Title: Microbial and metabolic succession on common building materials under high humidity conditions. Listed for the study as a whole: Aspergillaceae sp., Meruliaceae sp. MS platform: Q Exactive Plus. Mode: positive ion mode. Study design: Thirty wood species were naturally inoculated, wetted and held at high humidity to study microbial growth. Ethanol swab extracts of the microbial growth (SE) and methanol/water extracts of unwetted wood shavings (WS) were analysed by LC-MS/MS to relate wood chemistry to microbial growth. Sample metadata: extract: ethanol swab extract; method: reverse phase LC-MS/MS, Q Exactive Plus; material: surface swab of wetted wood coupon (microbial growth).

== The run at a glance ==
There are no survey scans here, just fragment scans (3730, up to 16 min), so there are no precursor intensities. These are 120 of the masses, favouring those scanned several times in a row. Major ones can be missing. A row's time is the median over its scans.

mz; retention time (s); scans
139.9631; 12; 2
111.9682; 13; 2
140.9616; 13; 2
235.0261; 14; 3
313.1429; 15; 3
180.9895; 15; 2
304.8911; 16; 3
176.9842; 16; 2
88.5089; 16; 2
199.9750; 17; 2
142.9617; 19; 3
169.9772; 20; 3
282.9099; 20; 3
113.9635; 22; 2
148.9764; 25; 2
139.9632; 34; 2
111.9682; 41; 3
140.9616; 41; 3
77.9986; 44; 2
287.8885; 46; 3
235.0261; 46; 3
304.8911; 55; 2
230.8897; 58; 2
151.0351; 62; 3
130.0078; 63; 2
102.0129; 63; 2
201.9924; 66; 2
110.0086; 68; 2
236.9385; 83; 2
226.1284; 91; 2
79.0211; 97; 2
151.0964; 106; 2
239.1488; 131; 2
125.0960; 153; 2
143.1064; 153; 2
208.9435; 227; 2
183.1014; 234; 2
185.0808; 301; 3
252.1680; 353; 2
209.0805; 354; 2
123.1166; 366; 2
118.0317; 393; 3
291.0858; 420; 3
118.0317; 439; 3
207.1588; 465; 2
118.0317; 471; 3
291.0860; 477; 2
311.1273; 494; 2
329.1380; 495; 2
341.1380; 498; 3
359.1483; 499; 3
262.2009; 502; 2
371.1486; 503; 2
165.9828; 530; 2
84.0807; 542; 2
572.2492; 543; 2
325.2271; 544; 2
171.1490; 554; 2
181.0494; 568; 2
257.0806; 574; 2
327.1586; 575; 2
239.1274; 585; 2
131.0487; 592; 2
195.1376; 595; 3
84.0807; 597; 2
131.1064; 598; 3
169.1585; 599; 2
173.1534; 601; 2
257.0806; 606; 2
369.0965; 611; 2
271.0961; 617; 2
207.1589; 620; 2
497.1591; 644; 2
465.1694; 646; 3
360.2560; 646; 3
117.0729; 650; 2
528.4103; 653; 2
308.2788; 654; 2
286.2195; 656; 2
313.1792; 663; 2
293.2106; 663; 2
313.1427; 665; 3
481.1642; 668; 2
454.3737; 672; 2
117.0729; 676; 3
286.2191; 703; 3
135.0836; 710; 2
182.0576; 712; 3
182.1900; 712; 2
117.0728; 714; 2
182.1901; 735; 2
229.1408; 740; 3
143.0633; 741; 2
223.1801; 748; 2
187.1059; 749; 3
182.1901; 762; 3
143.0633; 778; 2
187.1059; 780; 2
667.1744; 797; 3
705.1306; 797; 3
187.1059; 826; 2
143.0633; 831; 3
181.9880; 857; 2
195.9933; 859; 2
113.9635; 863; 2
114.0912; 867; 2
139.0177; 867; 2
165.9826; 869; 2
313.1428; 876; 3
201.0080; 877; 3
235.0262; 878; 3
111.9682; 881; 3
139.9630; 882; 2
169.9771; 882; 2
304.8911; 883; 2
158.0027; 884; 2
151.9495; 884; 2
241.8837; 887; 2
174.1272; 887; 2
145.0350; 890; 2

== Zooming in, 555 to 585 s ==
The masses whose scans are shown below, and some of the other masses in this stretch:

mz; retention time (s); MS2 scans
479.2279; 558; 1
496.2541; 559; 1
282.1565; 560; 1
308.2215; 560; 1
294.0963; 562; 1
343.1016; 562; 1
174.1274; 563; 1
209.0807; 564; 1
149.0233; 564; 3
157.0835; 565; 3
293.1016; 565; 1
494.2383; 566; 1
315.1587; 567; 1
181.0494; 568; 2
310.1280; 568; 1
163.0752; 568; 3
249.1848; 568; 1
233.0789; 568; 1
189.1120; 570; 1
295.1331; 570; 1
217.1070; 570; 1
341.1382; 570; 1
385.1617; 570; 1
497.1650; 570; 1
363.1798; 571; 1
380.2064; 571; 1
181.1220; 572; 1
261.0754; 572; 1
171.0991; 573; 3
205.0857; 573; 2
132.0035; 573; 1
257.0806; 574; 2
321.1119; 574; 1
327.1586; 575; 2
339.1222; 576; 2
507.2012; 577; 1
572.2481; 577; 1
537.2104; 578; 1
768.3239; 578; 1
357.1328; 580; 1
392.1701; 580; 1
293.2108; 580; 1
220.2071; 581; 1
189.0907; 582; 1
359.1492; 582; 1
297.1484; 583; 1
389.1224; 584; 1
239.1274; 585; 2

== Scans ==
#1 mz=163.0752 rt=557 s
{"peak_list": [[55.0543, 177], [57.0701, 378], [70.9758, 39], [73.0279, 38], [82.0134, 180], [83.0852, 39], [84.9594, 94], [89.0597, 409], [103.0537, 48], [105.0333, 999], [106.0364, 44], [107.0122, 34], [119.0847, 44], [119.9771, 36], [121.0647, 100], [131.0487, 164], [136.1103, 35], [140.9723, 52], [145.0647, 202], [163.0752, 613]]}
The ion is C10H11O2+. Estimated probability 1.00.
Assigned peaks: 163.0752 C10H11O2+ (precursor); 145.0647 C10H9O+ (loss of H2O); 131.0487 C9H7O+ (loss of CH4O); 121.0647 C8H9O+ (loss of C2H2O); 119.0847 C9H11+ (loss of CO2); 105.0333 C7H5O+ (loss of C3H6O); 103.0537 C8H7+ (loss of C2H4O2); 55.0543 C4H7+

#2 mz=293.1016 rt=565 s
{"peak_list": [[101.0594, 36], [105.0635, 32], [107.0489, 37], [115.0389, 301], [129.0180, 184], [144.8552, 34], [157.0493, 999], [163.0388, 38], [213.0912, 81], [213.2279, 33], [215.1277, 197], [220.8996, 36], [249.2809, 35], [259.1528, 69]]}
The ion is C15H17O6+. This ion alone may not settle the call. Estimated probability 0.91.
Assigned peaks: 213.0912 C14H13O2+ (loss of CH4O4); 157.0493 C7H9O4+; 129.0180 C5H5O4+; 115.0389 C5H7O3+

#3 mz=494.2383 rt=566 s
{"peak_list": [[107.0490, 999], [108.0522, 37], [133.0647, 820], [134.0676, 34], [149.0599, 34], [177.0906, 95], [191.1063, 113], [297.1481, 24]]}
Neutral formula C25H32O9 ([M+NH4]+); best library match 1,7-bis(4-hydroxyphenyl)-5-[(2R,3R,4S,5S,6R)-3,4,5-trihydroxy-6-(hydroxymethyl)oxan-2-yl]oxyheptan-3-one, SMILES O=C(CCc1ccc(O)cc1)CC(CCc1ccc(O)cc1)OC1OC(CO)C(O)C(O)C1O. Regioisomers cannot be ruled out by MS2.
Assigned peaks: 297.1481 C19H21O3+; 191.1063 C12H15O2+; 177.0906 C11H13O2+; 149.0599 C9H9O2+; 133.0647 C9H9O+; 107.0490 C7H7O+

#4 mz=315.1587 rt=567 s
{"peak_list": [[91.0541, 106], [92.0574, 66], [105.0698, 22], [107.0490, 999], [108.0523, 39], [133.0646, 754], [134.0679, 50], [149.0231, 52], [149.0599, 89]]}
Tentative: Platyphyllonol (C19H22O4, [M+H]+), O=C(CCc1ccc(O)cc1)CC(O)CCc1ccc(O)cc1, or a close isomer.
Assigned peaks: 133.0646 C9H9O+; 107.0490 C7H7O+; 105.0698 C8H9+

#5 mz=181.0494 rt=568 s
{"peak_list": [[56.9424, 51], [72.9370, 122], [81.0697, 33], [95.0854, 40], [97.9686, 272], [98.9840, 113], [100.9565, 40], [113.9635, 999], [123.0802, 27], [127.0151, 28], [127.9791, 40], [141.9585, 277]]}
Tentative composition C9H9O4+. Possibly formed in the source. Much of the strong signal is not assigned to this ion.

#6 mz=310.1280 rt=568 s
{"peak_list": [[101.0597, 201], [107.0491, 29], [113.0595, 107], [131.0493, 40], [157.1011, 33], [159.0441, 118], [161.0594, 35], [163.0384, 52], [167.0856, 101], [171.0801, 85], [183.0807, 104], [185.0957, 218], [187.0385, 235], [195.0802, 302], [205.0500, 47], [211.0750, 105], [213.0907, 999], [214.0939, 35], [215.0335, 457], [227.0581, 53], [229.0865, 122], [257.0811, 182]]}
Likely formula C15H16O6 ([M+NH4]+, ion C15H20NO6+). Estimated probability 0.94.
Assigned peaks: 257.0811 C15H13O4+ (loss of 2 H2O + NH3); 229.0865 C14H13O3+; 215.0335 C12H7O4+; 213.0907 C14H13O2+; 211.0750 C14H11O2+; 205.0500 C11H9O4+; 195.0802 C14H11O+; 185.0957 C13H13O+; 183.0807 C13H11O+; 171.0801 C12H11O+; 167.0856 C13H11+; 163.0384 C9H7O3+; 159.0441 C10H7O2+; 113.0595 C6H9O2+; 101.0597 C5H9O2+

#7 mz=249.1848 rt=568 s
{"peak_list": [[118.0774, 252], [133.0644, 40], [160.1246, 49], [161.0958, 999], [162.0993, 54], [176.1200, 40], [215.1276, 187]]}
The ion is C16H25O2+. Possibly formed in the source. Estimated probability 0.98.
Assigned peaks: 161.0958 C11H13O+ (loss of C5H12O); 118.0774 C9H10+•

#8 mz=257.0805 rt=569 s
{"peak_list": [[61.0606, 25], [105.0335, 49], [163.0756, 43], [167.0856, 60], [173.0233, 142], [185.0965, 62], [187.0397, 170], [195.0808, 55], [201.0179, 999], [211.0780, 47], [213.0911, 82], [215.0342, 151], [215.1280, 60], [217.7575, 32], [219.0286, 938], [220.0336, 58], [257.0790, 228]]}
Likely formula C15H12O4 ([M+H]+, ion C15H13O4+). Estimated probability 0.74.
Assigned peaks: 257.0790 C15H13O4+ (precursor); 215.0342 C12H7O4+ (loss of C3H6); 213.0911 C14H13O2+ (loss of CO2); 195.0808 C14H11O+ (loss of CH2O3); 187.0397 C11H7O3+ (loss of C4H6O); 185.0965 C13H13O+ (loss of C2O3); 167.0856 C13H11+ (loss of C2H2O4); 105.0335 C7H5O+
Possible structures for C15H12O4 [M+H]+ (probability): 11% 2,2-dimethyl-3H-benzo[g]chromene-4,5,10-trione, CC1(C)CC(=O)C2=C(O1)C(=O)c1ccccc1C2=O; 89% none of these

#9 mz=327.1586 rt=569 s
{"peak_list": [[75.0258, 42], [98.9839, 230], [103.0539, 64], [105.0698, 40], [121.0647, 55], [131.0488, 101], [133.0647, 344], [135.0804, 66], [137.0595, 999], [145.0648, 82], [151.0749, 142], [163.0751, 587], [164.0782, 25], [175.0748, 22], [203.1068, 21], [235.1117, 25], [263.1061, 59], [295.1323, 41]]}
The ion is C20H23O4+. Estimated probability 1.00.
Assigned peaks: 295.1323 C19H19O3+ (loss of CH4O); 263.1061 C18H15O2+; 163.0751 C10H11O2+; 151.0749 C9H11O2+; 145.0648 C10H9O+; 137.0595 C8H9O2+; 135.0804 C9H11O+; 133.0647 C9H9O+; 131.0488 C9H7O+; 121.0647 C8H9O+; 103.0539 C8H7+

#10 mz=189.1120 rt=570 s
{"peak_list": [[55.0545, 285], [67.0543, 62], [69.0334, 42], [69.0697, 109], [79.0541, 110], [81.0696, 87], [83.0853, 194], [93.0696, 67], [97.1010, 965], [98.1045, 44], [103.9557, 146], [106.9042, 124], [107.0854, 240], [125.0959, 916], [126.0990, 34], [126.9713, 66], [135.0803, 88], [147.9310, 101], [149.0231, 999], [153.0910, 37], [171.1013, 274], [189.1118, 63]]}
[M+H]+ of C9H16O4; best candidate, uncertain: Azelaic acid, O=C(O)CCCCCCCC(=O)O. Estimated probability 0.63.
Assigned peaks: 189.1118 C9H17O4+ (precursor); 171.1013 C9H15O3+ (loss of H2O); 135.0803 C9H11O+ (loss of 3 H2O); 125.0959 C8H13O+ (loss of CH2O2 + H2O); 107.0854 C8H11+; 97.1010 C7H13+ (loss of C2H4O4); 93.0696 C7H9+; 83.0853 C6H11+; 81.0696 C6H9+; 79.0541 C6H7+; 69.0697 C5H9+; 69.0334 C4H5O+; 67.0543 C5H7+; 55.0545 C4H7+
Possible structures for C9H16O4 [M+H]+ (probability): 63% Azelaic acid, O=C(O)CCCCCCCC(=O)O; 37% none of these

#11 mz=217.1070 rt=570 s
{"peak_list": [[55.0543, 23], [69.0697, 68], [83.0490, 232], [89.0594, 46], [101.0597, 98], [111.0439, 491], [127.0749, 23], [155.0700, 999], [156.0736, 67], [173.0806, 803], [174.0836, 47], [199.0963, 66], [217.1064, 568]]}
The ion is C10H17O5+. Estimated probability 0.99.
Assigned peaks: 217.1064 C10H17O5+ (precursor); 199.0963 C10H15O4+ (loss of H2O); 173.0806 C8H13O4+ (loss of C2H4O); 155.0700 C8H11O3+ (loss of C2H6O2); 111.0439 C6H7O2+; 101.0597 C5H9O2+; 89.0594 C4H9O2+; 83.0490 C5H7O+; 69.0697 C5H9+

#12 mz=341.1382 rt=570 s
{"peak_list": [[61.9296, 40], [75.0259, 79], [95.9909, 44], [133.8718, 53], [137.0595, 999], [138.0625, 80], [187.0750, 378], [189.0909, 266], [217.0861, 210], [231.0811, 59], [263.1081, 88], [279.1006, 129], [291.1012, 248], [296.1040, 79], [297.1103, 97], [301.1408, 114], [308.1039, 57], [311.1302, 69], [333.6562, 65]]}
The ion is C20H21O5+. Estimated probability 1.00. Class: Furanoid lignans.
Assigned peaks: 291.1012 C19H15O3+; 279.1006 C18H15O3+ (loss of C2H6O2); 231.0811 C17H11O+; 217.0861 C13H13O3+; 189.0909 C12H13O2+; 187.0750 C12H11O2+; 137.0595 C8H9O2+

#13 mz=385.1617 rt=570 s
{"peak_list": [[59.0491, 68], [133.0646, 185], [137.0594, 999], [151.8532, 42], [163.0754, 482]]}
[M+Na]+ of C20H26O6; probably Secoisolariciresinol, COc1cc(CC(CO)C(CO)Cc2ccc(O)c(OC)c2)ccc1O or a near isomer. Estimated probability 0.76.
Assigned peaks: 163.0754 C10H11O2+; 137.0594 C8H9O2+; 133.0646 C9H9O+; 59.0491 C3H7O+
Possible structures for C20H26O6 [M+Na]+ (probability): 46% Secoisolariciresinol, COc1cc(CC(CO)C(CO)Cc2ccc(O)c(OC)c2)ccc1O; 4% Ligraminol E, COc1cc(CC(CO)Oc2ccc(CCCO)cc2OC)ccc1O; 50% none of these

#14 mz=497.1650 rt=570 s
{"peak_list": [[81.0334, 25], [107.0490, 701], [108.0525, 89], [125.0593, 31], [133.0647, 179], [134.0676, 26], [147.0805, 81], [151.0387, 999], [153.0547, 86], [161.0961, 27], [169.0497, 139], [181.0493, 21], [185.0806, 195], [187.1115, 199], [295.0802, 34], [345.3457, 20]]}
Likely formula C23H28O12 ([M+H]+, ion C23H29O12+). Estimated probability 0.98. Class: Tannins.
Assigned peaks: 187.1115 C13H15O+; 185.0806 C9H13O4+; 169.0497 C8H9O4+; 153.0547 C8H9O3+; 151.0387 C8H7O3+; 147.0805 C10H11O+; 133.0647 C9H9O+; 107.0490 C7H7O+
Possible structures for C23H28O12 [M+H]+ (probability): 13% COc1cc(C(=O)OCC2OC(Oc3cc(OC)c(OC)c(OC)c3)C(O)C(O)C2O)ccc1O; 87% none of these

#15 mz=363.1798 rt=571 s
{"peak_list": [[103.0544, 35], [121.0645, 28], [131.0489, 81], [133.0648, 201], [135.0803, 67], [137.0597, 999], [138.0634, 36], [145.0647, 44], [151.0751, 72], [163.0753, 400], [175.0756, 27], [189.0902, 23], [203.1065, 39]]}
Appears at about the same time as scan 13, and together they fit one molecule, C20H26O6, as [M+Na]+ there and [M+H]+ here. C20H26O6, [M+H]+: Secoisolariciresinol or an isomer (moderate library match). COc1cc(CC(CO)C(CO)Cc2ccc(O)c(OC)c2)ccc1O.
Assigned peaks: 203.1065 C13H15O2+; 189.0902 C12H13O2+; 175.0756 C11H11O2+; 163.0753 C10H11O2+; 151.0751 C9H11O2+; 145.0647 C10H9O+; 137.0597 C8H9O2+; 135.0803 C9H11O+; 133.0648 C9H9O+; 131.0489 C9H7O+; 103.0544 C8H7+

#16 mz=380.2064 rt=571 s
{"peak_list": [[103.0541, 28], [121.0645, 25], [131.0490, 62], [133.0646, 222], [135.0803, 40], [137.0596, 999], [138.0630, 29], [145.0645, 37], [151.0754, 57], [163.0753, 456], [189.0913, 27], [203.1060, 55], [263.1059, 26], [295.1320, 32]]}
Comes out with scan 13, and the two masses fit one molecule, C20H26O6, as [M+Na]+ there and [M+NH4]+ here. The ion is then C20H30NO6+.
Assigned peaks: 203.1060 C13H15O2+; 163.0753 C10H11O2+; 151.0754 C9H11O2+; 137.0596 C8H9O2+; 133.0646 C9H9O+; 131.0490 C9H7O+

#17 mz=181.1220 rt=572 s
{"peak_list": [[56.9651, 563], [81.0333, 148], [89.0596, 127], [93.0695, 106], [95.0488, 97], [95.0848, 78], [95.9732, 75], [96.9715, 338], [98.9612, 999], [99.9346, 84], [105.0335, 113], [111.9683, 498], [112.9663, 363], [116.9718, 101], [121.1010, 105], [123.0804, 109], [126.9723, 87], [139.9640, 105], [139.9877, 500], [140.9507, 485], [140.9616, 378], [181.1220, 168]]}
Tentative composition C11H17O2+. Possibly formed in the source. Much of the strong signal is not assigned to this ion.

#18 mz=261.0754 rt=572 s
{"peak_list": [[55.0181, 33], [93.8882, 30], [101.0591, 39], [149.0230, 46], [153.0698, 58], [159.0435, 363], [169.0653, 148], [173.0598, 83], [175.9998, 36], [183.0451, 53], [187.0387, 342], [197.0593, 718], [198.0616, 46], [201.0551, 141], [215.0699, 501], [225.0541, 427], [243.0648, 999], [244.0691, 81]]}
Likely formula C14H12O5 ([M+H]+, ion C14H13O5+). Estimated probability 0.94.
Assigned peaks: 243.0648 C14H11O4+ (loss of H2O); 225.0541 C14H9O3+ (loss of 2 H2O); 215.0699 C13H11O3+ (loss of CH2O2); 201.0551 C12H9O3+ (loss of C2H4O2); 197.0593 C13H9O2+ (loss of CH2O2 + H2O); 187.0387 C11H7O3+ (loss of C3H6O2); 173.0598 C11H9O2+ (loss of C3H4O3); 169.0653 C12H9O+ (loss of C2H4O4); 159.0435 C10H7O2+; 153.0698 C12H9+; 149.0230 C8H5O3+
Possible structures for C14H12O5 [M+H]+ (probability): 29% 4-(1-hydroxy-3,4-dioxonaphthalen-2-yl)butanoic acid, O=C(O)CCCC1=C(O)c2ccccc2C(=O)C1=O; 15% CC1OC2=C(C(=O)c3ccccc3C2=O)C(O)C1O; 11% C=C(CC1CC(=O)c2ccccc2C(=O)O1)C(=O)O; 45% none of these

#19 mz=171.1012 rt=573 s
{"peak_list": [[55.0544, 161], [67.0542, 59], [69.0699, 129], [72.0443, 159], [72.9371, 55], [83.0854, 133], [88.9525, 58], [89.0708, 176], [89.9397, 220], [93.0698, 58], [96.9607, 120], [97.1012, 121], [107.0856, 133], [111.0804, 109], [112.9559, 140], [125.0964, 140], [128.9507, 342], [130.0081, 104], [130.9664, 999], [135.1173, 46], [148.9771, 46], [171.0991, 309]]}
The ion is C9H15O3+. This scan alone may not settle the call. Much of the strong signal is not assigned to this ion.

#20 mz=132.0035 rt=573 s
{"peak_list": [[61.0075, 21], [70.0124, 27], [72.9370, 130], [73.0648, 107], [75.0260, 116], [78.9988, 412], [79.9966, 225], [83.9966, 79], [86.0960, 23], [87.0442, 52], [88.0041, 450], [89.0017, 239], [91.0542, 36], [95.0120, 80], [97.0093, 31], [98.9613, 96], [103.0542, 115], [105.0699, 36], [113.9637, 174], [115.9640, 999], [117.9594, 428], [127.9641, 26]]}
Small ions: 95.0120 C5H3O2+.

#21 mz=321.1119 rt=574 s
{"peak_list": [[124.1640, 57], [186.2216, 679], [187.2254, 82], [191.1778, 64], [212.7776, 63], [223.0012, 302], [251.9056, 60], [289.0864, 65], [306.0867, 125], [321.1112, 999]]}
The ion is C20H17O4+. This ion alone may not settle the call.

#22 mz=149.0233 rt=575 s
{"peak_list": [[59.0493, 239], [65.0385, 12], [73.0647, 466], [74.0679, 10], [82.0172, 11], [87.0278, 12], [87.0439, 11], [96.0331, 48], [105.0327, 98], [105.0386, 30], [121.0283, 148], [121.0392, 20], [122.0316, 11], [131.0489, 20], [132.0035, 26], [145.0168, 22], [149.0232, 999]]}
Tentative composition C8H5O3+. Possibly formed in the source.

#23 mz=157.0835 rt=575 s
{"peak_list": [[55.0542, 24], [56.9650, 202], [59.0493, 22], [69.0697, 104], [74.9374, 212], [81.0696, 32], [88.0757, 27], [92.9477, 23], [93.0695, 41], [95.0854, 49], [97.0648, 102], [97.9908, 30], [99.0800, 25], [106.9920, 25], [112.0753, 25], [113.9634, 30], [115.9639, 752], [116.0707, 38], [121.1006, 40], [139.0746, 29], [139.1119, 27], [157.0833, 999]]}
Tentative composition C6H14NaO3+. The call may need more than this one scan.

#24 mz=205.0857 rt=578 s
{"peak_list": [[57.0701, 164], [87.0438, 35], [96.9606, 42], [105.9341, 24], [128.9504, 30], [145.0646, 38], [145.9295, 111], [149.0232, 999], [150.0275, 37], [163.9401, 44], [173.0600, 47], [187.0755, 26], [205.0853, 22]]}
[M+H-H2O]+ of C12H14O4; best candidate, uncertain: Monobutyl phthalate, CCCCOC(=O)c1ccccc1C(=O)O. Estimated probability 0.53.
Assigned peaks: 205.0853 C12H13O3+ (precursor); 173.0600 C11H9O2+ (loss of CH4O); 149.0232 C8H5O3+ (loss of C4H8); 57.0701 C4H9+
Possible structures for C12H14O4 [M+H-H2O]+ (probability): 53% Monobutyl phthalate, CCCCOC(=O)c1ccccc1C(=O)O; 47% none of these

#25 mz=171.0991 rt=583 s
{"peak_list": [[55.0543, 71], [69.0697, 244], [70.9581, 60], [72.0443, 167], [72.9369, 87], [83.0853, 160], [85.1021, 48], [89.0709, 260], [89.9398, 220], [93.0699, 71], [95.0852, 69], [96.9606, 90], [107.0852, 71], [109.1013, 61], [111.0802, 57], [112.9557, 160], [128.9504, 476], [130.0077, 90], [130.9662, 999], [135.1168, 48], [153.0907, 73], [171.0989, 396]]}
The ion is C7H16NaO3+. This ion alone may not settle the call. Much of the strong signal is not assigned to this ion.

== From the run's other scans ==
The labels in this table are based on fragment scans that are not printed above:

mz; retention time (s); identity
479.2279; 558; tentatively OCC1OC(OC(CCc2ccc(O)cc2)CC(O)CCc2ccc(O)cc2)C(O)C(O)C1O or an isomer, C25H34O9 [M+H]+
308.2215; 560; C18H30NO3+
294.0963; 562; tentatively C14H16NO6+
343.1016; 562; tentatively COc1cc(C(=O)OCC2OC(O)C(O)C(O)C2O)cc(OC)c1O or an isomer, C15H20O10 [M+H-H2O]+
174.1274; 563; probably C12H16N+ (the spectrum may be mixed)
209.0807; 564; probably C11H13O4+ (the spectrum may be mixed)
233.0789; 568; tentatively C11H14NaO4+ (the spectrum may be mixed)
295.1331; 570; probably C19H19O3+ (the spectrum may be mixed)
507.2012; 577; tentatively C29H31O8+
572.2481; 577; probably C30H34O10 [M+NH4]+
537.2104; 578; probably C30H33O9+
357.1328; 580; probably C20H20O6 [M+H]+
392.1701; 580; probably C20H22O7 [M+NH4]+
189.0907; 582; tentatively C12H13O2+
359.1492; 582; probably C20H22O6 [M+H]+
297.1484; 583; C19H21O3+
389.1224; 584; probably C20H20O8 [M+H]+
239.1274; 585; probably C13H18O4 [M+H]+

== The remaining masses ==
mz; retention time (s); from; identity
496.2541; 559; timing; probably [M+NH4]+ of the molecule that gives 479.2279 (C25H34O9)
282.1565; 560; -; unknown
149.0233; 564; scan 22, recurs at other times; tentatively C8H5O3+ (perhaps background, or a peak's tail)
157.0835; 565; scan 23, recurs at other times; tentatively C6H14NaO3+ (perhaps background, or a peak's tail)
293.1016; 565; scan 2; probably C15H17O6+
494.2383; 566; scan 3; putatively 1,7-bis(4-hydroxyphenyl)-5-[(2R,3R,4S,5S,6R)-3,4,5-trihydroxy-6-(hydroxymethyl)oxan-2-yl]oxyheptan-3-one or an isomer, C25H32O9 [M+NH4]+
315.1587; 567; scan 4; tentatively Platyphyllonol or an isomer, C19H22O4 [M+H]+
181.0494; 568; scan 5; tentatively C9H9O4+ (the spectrum may be mixed)
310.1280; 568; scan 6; probably C15H16O6 [M+NH4]+
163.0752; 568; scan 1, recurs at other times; C10H11O2+ (perhaps background, or a peak's tail)
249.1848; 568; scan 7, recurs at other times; C16H25O2+ (perhaps background, or a peak's tail)
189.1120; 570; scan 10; tentatively Azelaic acid, C9H16O4 [M+H]+
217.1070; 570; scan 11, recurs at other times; C10H17O5+ (perhaps background, or a peak's tail)
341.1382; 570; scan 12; C20H21O5+
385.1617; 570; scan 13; likely Secoisolariciresinol or an isomer, C20H26O6 [M+Na]+
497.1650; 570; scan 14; probably C23H28O12 [M+H]+
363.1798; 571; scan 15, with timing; probably [M+H]+ of the molecule that gives 385.1617 (likely Secoisolariciresinol or an isomer)
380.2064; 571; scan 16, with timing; probably [M+NH4]+ of the molecule that gives 385.1617 (likely Secoisolariciresinol or an isomer)
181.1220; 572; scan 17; tentatively C11H17O2+ (the spectrum may be mixed)
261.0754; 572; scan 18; probably C14H12O5 [M+H]+
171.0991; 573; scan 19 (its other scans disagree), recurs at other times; probably C9H15O3+ (the spectrum may be mixed) (perhaps background, or a peak's tail)
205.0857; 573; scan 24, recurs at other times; tentatively Monobutyl phthalate, C12H14O4 [M+H-H2O]+, usually a lab contaminant (perhaps background, or a peak's tail)
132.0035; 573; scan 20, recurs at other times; unknown (perhaps background, or a peak's tail)
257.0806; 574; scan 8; probably C15H12O4 [M+H]+
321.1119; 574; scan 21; probably C20H17O4+
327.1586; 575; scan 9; C20H23O4+
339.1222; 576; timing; probably [M+H-2H2O]+ of the molecule that gives 392.1701 (C20H22O7)
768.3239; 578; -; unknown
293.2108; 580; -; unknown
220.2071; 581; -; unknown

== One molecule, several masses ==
- At 558 s, 2 masses probably come from one molecule, tentatively OCC1OC(OC(CCc2ccc(O)cc2)CC(O)CCc2ccc(O)cc2)C(O)C(O)C1O or an isomer (C25H34O9): 479.2279 [M+H]+ and 496.2541 [M+NH4]+.
- At 570 s, 3 masses probably come from one molecule, likely Secoisolariciresinol or an isomer (C20H26O6): 385.1617 [M+Na]+, 363.1798 [M+H]+ and 380.2064 [M+NH4]+.
- At 580 s, 2 masses probably come from one molecule, C20H22O7: 392.1701 [M+NH4]+ and 339.1222 [M+H-2H2O]+.